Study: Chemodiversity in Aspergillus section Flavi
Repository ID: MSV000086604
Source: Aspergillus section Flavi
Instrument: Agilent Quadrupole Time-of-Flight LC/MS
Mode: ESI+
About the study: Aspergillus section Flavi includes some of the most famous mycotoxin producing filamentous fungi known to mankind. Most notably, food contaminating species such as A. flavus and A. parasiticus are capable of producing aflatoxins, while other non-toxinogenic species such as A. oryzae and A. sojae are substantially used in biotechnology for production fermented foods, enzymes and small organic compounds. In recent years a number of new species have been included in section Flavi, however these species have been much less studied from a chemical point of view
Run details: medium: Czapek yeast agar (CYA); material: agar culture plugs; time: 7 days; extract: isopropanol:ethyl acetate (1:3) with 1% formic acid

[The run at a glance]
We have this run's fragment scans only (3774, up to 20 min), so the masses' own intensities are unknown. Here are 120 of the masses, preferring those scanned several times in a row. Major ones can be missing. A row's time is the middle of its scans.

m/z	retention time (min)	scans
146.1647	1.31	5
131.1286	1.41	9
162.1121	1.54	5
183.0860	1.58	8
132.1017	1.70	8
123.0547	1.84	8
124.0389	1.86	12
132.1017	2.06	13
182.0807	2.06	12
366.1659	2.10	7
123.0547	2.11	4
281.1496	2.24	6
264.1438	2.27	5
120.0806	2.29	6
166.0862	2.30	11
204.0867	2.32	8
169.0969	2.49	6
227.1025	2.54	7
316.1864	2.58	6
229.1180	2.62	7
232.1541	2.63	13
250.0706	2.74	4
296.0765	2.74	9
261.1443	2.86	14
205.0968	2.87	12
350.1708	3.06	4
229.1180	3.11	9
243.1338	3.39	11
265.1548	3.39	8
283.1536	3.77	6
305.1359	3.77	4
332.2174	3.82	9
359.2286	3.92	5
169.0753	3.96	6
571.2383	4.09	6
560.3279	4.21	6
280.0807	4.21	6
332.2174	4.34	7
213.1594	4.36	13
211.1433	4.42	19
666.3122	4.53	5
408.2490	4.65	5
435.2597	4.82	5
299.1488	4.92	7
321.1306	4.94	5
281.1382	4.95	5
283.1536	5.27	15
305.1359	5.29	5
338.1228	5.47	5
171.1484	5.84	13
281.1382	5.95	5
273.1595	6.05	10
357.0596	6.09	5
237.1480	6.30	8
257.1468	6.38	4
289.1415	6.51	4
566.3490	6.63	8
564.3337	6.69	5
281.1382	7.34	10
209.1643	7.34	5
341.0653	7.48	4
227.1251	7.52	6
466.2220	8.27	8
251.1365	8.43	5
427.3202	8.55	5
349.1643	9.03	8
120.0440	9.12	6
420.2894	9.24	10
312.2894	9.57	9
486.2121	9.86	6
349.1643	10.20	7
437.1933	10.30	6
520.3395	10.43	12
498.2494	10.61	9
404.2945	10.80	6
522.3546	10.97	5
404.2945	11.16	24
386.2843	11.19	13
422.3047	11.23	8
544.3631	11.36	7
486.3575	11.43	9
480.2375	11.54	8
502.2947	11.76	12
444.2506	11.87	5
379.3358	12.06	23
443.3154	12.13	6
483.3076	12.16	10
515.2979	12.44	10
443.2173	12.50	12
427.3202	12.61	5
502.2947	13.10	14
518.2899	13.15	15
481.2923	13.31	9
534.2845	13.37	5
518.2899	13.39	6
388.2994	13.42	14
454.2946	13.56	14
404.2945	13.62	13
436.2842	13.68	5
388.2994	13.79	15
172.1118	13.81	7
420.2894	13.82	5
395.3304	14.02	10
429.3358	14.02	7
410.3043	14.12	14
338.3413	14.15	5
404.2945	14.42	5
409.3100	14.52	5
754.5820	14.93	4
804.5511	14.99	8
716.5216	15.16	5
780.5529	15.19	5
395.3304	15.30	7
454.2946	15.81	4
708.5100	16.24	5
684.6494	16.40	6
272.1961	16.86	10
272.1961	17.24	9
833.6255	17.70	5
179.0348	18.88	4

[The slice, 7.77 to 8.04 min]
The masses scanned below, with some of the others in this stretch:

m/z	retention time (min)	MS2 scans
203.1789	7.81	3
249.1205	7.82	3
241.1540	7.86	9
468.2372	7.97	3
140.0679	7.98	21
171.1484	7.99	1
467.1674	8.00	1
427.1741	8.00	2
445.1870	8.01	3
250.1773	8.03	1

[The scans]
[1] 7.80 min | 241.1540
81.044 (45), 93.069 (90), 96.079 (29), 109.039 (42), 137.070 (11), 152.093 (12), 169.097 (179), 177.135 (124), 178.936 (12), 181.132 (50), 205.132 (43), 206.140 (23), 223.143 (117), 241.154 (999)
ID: Ion formula probably C12H21N2O3+.
Structure candidates for C12H20N2O3 [M+H]+, most likely first:
Neohydroxyaspergillic Acid, CC(C)Cc1ncc(C(O)C(C)C)n(O)c1=O, p=11%
CCC(C)(O)c1cnc(CC(C)C)c(=O)n1O, p=7%
not listed, p=82%
Peak assignments:
81.044: C4H5N2+
93.069: C7H9+
109.039: C5H5N2O+
169.097: C8H13N2O2+ (C4H8O lost)
181.132: C10H17N2O+ (C2H4O2 lost)
206.140: C12H18N2O+•
223.143: C12H19N2O2+ (H2O lost)
241.154: C12H21N2O3+ precursor

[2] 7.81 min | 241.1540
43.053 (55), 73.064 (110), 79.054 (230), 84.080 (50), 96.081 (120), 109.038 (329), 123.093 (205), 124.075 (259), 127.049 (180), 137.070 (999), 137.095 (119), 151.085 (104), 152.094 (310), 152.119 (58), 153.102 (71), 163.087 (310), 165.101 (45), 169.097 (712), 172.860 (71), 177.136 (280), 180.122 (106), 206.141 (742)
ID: Ion C12H21N2O3+, likely [M+H]+ of C12H20N2O3; structure open. Class: Diazines.
Structure candidates for C12H20N2O3 [M+H]+, most likely first:
Neohydroxyaspergillic Acid, CC(C)Cc1ncc(C(O)C(C)C)n(O)c1=O, p=19%
CCC(C)(O)c1cnc(CC(C)C)c(=O)n1O, p=16%
not listed, p=65%
Peak assignments:
73.064: C4H9O+
79.054: C6H7+
84.080: C5H10N+
96.081: C6H10N+
124.075: C7H10NO+
137.070: C7H9N2O+
152.094: C8H12N2O+•
153.102: C8H13N2O+ (C4H8O2 lost)
165.101: C9H13N2O+ (C3H8O2 lost)
169.097: C8H13N2O2+ (C4H8O lost)
206.141: C12H18N2O+•

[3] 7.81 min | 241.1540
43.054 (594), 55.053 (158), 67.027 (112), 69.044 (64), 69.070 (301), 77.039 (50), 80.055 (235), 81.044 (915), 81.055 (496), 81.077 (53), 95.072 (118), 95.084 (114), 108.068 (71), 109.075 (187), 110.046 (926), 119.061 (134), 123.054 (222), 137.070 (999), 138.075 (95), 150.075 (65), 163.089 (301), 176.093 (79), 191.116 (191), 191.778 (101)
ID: Ion formula probably C12H21N2O3+.
Structure candidates for C12H20N2O3 [M+H]+, most likely first:
Neohydroxyaspergillic Acid, CC(C)Cc1ncc(C(O)C(C)C)n(O)c1=O, p=21%
CCC(O)(CO)c1cnc(CC(C)C)c(=O)[nH]1 (in silico), p=3%
not listed, p=76%
Peak assignments:
43.054: C3H7+
55.053: C4H7+
69.044: C3H5N2+
69.070: C5H9+
77.039: C6H5+
81.044: C4H5N2+
95.084: C7H11+
110.046: C5H6N2O+•
119.061: C7H7N2+
123.054: C6H7N2O+
137.070: C7H9N2O+

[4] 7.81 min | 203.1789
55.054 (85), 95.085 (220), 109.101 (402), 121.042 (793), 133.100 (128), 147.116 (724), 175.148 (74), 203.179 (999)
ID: Ion formula probably C15H23+.
Peak assignments:
55.054: C4H7+
95.085: C7H11+
109.101: C8H13+ (C7H10 lost)
133.100: C10H13+ (C5H10 lost)
147.116: C11H15+ (C4H8 lost)
175.148: C13H19+ (C2H4 lost)
203.179: C15H23+ precursor

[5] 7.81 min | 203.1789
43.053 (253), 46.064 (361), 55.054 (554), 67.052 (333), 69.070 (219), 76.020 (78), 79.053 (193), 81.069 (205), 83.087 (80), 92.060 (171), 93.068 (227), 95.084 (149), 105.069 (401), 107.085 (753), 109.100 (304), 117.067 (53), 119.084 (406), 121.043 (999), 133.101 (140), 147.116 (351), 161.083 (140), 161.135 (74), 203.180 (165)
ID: Composition C15H23+; not identified further.
Peak assignments:
43.053: C3H7+
55.054: C4H7+
69.070: C5H9+
79.053: C6H7+
81.069: C6H9+
95.084: C7H11+
105.069: C8H9+ (C7H14 lost)
107.085: C8H11+ (C7H12 lost)
109.100: C8H13+ (C7H10 lost)
133.101: C10H13+ (C5H10 lost)
147.116: C11H15+ (C4H8 lost)
203.180: C15H23+ precursor

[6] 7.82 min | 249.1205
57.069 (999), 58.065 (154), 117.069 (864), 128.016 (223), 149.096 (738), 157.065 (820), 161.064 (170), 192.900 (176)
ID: Low-mass fragments fit 149.096 C10H13O+, 58.065 C3H8N+, 57.069 C4H9+.

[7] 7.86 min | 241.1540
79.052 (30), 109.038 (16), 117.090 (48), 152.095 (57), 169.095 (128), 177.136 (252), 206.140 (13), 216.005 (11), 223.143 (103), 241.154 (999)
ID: Ion formula probably C12H21N2O3+. A better scan would help confirm this.
Structure candidates for C12H20N2O3 [M+H]+, most likely first:
Neohydroxyaspergillic Acid, CC(C)Cc1ncc(C(O)C(C)C)n(O)c1=O, p=24%
CCC(C)(O)c1cnc(CC(C)C)c(=O)n1O, p=15%
not listed, p=61%
Peak assignments:
117.090: C6H13O2+
152.095: C8H12N2O+•
223.143: C12H19N2O2+ (H2O lost)
241.154: C12H21N2O3+ precursor

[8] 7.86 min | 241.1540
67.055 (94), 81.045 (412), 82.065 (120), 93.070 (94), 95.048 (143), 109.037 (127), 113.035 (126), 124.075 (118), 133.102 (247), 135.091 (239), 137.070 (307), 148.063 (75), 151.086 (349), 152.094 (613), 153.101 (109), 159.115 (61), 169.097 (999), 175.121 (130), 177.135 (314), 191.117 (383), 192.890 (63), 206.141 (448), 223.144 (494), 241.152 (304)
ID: Ion C12H21N2O3+, likely [M+H]+ of C12H20N2O3; structure open. Class: Diazines.
Structure candidates for C12H20N2O3 [M+H]+, most likely first:
CC(C)Cc1ncc(C(O)C(C)C)[n+]([O-])c1O, p=29%
CCC(C)(O)c1cnc(CC(C)C)c(=O)n1O, p=14%
not listed, p=57%
Peak assignments:
67.055: C5H7+
81.045: C4H5N2+
82.065: C5H8N+
93.070: C7H9+
95.048: C6H7O+
124.075: C7H10NO+
135.091: C8H11N2+
137.070: C7H9N2O+
151.086: C8H11N2O+ (C4H10O2 lost)
152.094: C8H12N2O+•
153.101: C8H13N2O+ (C4H8O2 lost)
169.097: C8H13N2O2+ (C4H8O lost)
191.117: C11H15N2O+
206.141: C12H18N2O+•
223.144: C12H19N2O2+ (H2O lost)
241.152: C12H21N2O3+ precursor

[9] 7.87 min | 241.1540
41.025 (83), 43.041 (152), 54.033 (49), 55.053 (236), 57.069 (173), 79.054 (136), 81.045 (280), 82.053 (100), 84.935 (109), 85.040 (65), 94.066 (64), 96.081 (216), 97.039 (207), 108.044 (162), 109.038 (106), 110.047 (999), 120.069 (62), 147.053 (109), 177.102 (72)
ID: Ion formula probably C12H21N2O3+.
Structure candidates for C12H20N2O3 [M+H]+, most likely first:
Tetrabarbital, CCCC(CC)C1(CC)C(=O)NC(=O)NC1=O, p=12%
SCRC99-5, CCC(C)c1oc(C(C)C)nc1C(=O)NOC, p=4%
not listed, p=84%
Peak assignments:
54.033: C3H4N+
57.069: C4H9+
79.054: C6H7+
81.045: C4H5N2+
85.040: C3H5N2O+
96.081: C6H10N+
97.039: C4H5N2O+
108.044: C6H6NO+
109.038: C5H5N2O+
110.047: C5H6N2O+•
177.102: C10H13N2O+

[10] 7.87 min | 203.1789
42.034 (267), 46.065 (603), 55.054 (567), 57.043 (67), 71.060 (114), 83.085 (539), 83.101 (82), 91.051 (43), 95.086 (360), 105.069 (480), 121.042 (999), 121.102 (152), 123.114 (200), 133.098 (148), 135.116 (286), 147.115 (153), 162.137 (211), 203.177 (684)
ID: Mass differences fit C4H8 to 147.115, C5H8 to 135.116. Low-mass fragments fit 105.069 C8H9+, 95.086 C7H11+, 83.085 C6H11+, 55.054 C4H7+.

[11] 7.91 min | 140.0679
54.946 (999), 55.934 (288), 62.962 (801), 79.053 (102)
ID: Ion formula probably C5H11NNaO2+. A better scan would help confirm this. Much of the strong signal is not assigned to this ion.

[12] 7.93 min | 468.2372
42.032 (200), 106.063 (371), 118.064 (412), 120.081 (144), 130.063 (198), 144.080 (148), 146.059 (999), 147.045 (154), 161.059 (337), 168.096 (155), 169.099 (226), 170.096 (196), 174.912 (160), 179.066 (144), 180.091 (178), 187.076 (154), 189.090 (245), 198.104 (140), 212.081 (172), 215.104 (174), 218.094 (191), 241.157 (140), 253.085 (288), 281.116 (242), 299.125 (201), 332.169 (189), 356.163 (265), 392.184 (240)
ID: Ion formula probably C27H34NO6+. A better scan would help confirm this.
Peak assignments:
118.064: C8H8N+
120.081: C8H10N+
144.080: C10H10N+
146.059: C9H8NO+
147.045: C9H7O2+
161.059: C10H9O2+
170.096: C12H12N+
187.076: C12H11O2+
189.090: C12H13O2+
198.104: C14H14O+•
218.094: C13H14O3+•
253.085: C16H13O3+
281.116: C18H17O3+
356.163: C24H22NO2+
392.184: C24H26NO4+ (C3H8O2 lost)

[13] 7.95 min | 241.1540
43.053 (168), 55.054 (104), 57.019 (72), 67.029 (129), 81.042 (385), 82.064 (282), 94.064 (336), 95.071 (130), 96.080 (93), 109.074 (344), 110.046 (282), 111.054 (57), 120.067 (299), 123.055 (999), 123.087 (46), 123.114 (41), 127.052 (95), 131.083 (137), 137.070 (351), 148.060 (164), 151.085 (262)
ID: Ion C12H21N2O3+, likely [M+H]+ of C12H20N2O3; structure open.
Structure candidates for C12H20N2O3 [M+H]+, most likely first:
Neohydroxyaspergillic Acid, CC(C)Cc1ncc(C(O)C(C)C)n(O)c1=O, p=31%
CC(C)Cc1ncc(C(O)C(C)C)[n+]([O-])c1O, p=12%
not listed, p=57%
Peak assignments:
55.054: C4H7+
67.029: C3H3N2+
94.064: C6H8N+
120.067: C7H8N2+•
123.055: C6H7N2O+
137.070: C7H9N2O+

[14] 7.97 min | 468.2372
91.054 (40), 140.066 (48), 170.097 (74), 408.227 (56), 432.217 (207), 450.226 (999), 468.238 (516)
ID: Ion formula probably C27H34NO6+.
Peak assignments:
91.054: C7H7+
432.217: C27H30NO4+ (2 H2O lost)
450.226: C27H32NO5+ (H2O lost)
468.238: C27H34NO6+ precursor

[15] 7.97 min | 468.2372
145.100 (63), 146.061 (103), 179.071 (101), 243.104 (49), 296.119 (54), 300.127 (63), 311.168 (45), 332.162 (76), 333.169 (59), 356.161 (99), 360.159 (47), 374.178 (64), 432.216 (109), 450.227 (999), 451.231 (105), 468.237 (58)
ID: Ion formula probably C27H34NO6+.
Peak assignments:
145.100: C11H13+
333.169: C19H25O5+
432.216: C27H30NO4+ (2 H2O lost)
450.227: C27H32NO5+ (H2O lost)
468.237: C27H34NO6+ precursor

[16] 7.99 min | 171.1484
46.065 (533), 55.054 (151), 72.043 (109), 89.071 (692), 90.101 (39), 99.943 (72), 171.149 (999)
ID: Likely 3-Cyclohexyl-1,1-dimethylurea, CN(C)C(=O)NC1CCCCC1 (C9H18N2O, [M+H]+). Class: Organic carbonic acids and derivatives.
Structure candidates for C9H18N2O [M+H]+, most likely first:
3-Cyclohexyl-1,1-dimethylurea, CN(C)C(=O)NC1CCCCC1, p=72%
not listed, p=28%
Peak assignments:
46.065: C2H8N+
55.054: C4H7+
72.043: C3H6NO+ (C6H13N lost)
89.071: C3H9N2O+ (C6H10 lost)
171.149: C9H19N2O+ precursor

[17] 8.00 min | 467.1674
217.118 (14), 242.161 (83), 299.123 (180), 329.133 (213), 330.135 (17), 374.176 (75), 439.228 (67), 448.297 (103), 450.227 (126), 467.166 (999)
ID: Ion formula probably C24H28NaO8+. Another ion of the same compound would help confirm this.

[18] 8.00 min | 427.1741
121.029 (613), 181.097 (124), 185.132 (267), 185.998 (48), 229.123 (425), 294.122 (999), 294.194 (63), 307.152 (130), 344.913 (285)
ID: Ion formula probably C24H27O7+. Another ion of the same compound would help confirm this.
Peak assignments:
121.029: C7H5O2+
185.132: C14H17+
229.123: C15H17O2+
307.152: C17H23O5+

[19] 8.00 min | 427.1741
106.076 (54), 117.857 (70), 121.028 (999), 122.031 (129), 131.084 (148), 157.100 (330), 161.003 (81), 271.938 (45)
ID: Ion formula probably C24H27O7+. Another ion of the same compound would help confirm this.
Peak assignments:
121.028: C7H5O2+
131.084: C10H11+
157.100: C12H13+

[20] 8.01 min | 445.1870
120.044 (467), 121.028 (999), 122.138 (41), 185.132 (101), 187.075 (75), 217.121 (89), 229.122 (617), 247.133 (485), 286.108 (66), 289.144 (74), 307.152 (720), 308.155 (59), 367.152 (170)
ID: Ion C24H29O8+, likely [M+H]+ of C24H28O8; structure open.
Structure candidates for C24H28O8 [M+H]+, most likely first:
14-Deacetyl astellolide B, CC(=O)OCC12CCCC(C)(CO)C1C(OC(=O)c1ccc(O)cc1)CC1=C2COC1=O, p=28%
Astellolide G, CC(=O)OCC1(C)CCCC2(CO)C3=C(CC(OC(=O)c4ccc(O)cc4)C12)C(=O)OC3, p=22%
not listed, p=50%
Peak assignments:
121.028: C7H5O2+
185.132: C14H17+
187.075: C12H11O2+
217.121: C14H17O2+
229.122: C15H17O2+
247.133: C15H19O3+
289.144: C17H21O4+
307.152: C17H23O5+
367.152: C22H23O5+ (C2H6O3 lost)

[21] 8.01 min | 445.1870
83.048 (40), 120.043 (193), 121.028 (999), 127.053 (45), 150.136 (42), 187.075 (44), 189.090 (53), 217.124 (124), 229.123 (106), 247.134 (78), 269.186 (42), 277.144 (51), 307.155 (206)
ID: Ion C24H29O8+, likely [M+H]+ of C24H28O8; structure open.
Structure candidates for C24H28O8 [M+H]+, most likely first:
14-Deacetyl astellolide B, CC(=O)OCC12CCCC(C)(CO)C1C(OC(=O)c1ccc(O)cc1)CC1=C2COC1=O, p=28%
Astellolide G, CC(=O)OCC1(C)CCCC2(CO)C3=C(CC(OC(=O)c4ccc(O)cc4)C12)C(=O)OC3, p=22%
not listed, p=50%
Peak assignments:
83.048: C5H7O+
121.028: C7H5O2+
187.075: C12H11O2+
189.090: C12H13O2+
229.123: C15H17O2+
277.144: C16H21O4+
307.155: C17H23O5+

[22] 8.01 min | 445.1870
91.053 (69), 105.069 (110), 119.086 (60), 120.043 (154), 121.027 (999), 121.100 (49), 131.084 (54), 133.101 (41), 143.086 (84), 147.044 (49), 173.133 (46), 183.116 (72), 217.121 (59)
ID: Ion C24H29O8+, likely [M+H]+ of C24H28O8; structure open. A better scan would help confirm this.
Structure candidates for C24H28O8 [M+H]+, most likely first:
14-Deacetyl astellolide B, CC(=O)OCC12CCCC(C)(CO)C1C(OC(=O)c1ccc(O)cc1)CC1=C2COC1=O, p=17%
Astellolide G, CC(=O)OCC1(C)CCCC2(CO)C3=C(CC(OC(=O)c4ccc(O)cc4)C12)C(=O)OC3, p=14%
not listed, p=69%
Peak assignments:
105.069: C8H9+
119.086: C9H11+
121.027: C7H5O2+
121.100: C9H13+
133.101: C10H13+
143.086: C11H11+
147.044: C9H7O2+
173.133: C13H17+
183.116: C14H15+
217.121: C14H17O2+

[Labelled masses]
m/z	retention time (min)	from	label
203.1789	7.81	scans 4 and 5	tentatively C15H23+
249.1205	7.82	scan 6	unknown
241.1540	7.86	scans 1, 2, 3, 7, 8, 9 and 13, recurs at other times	probably C12H20N2O3 [M+H]+ (perhaps background, or a peak's tail)
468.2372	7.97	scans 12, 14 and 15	tentatively C27H34NO6+
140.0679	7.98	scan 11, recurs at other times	tentatively C5H11NNaO2+ (the spectrum may be mixed) (perhaps background, or a peak's tail)
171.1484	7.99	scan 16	likely 3-Cyclohexyl-1,1-dimethylurea, C9H18N2O [M+H]+
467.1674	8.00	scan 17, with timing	probably [M+Na]+ of the molecule that gives 445.1870 (C24H28O8)
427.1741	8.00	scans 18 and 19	tentatively C24H27O7+
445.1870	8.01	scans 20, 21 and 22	probably C24H28O8 [M+H]+
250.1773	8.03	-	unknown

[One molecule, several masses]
- At 8.01 min, 2 masses probably come from one molecule, C24H28O8: 445.1870 [M+H]+ and 467.1674 [M+Na]+.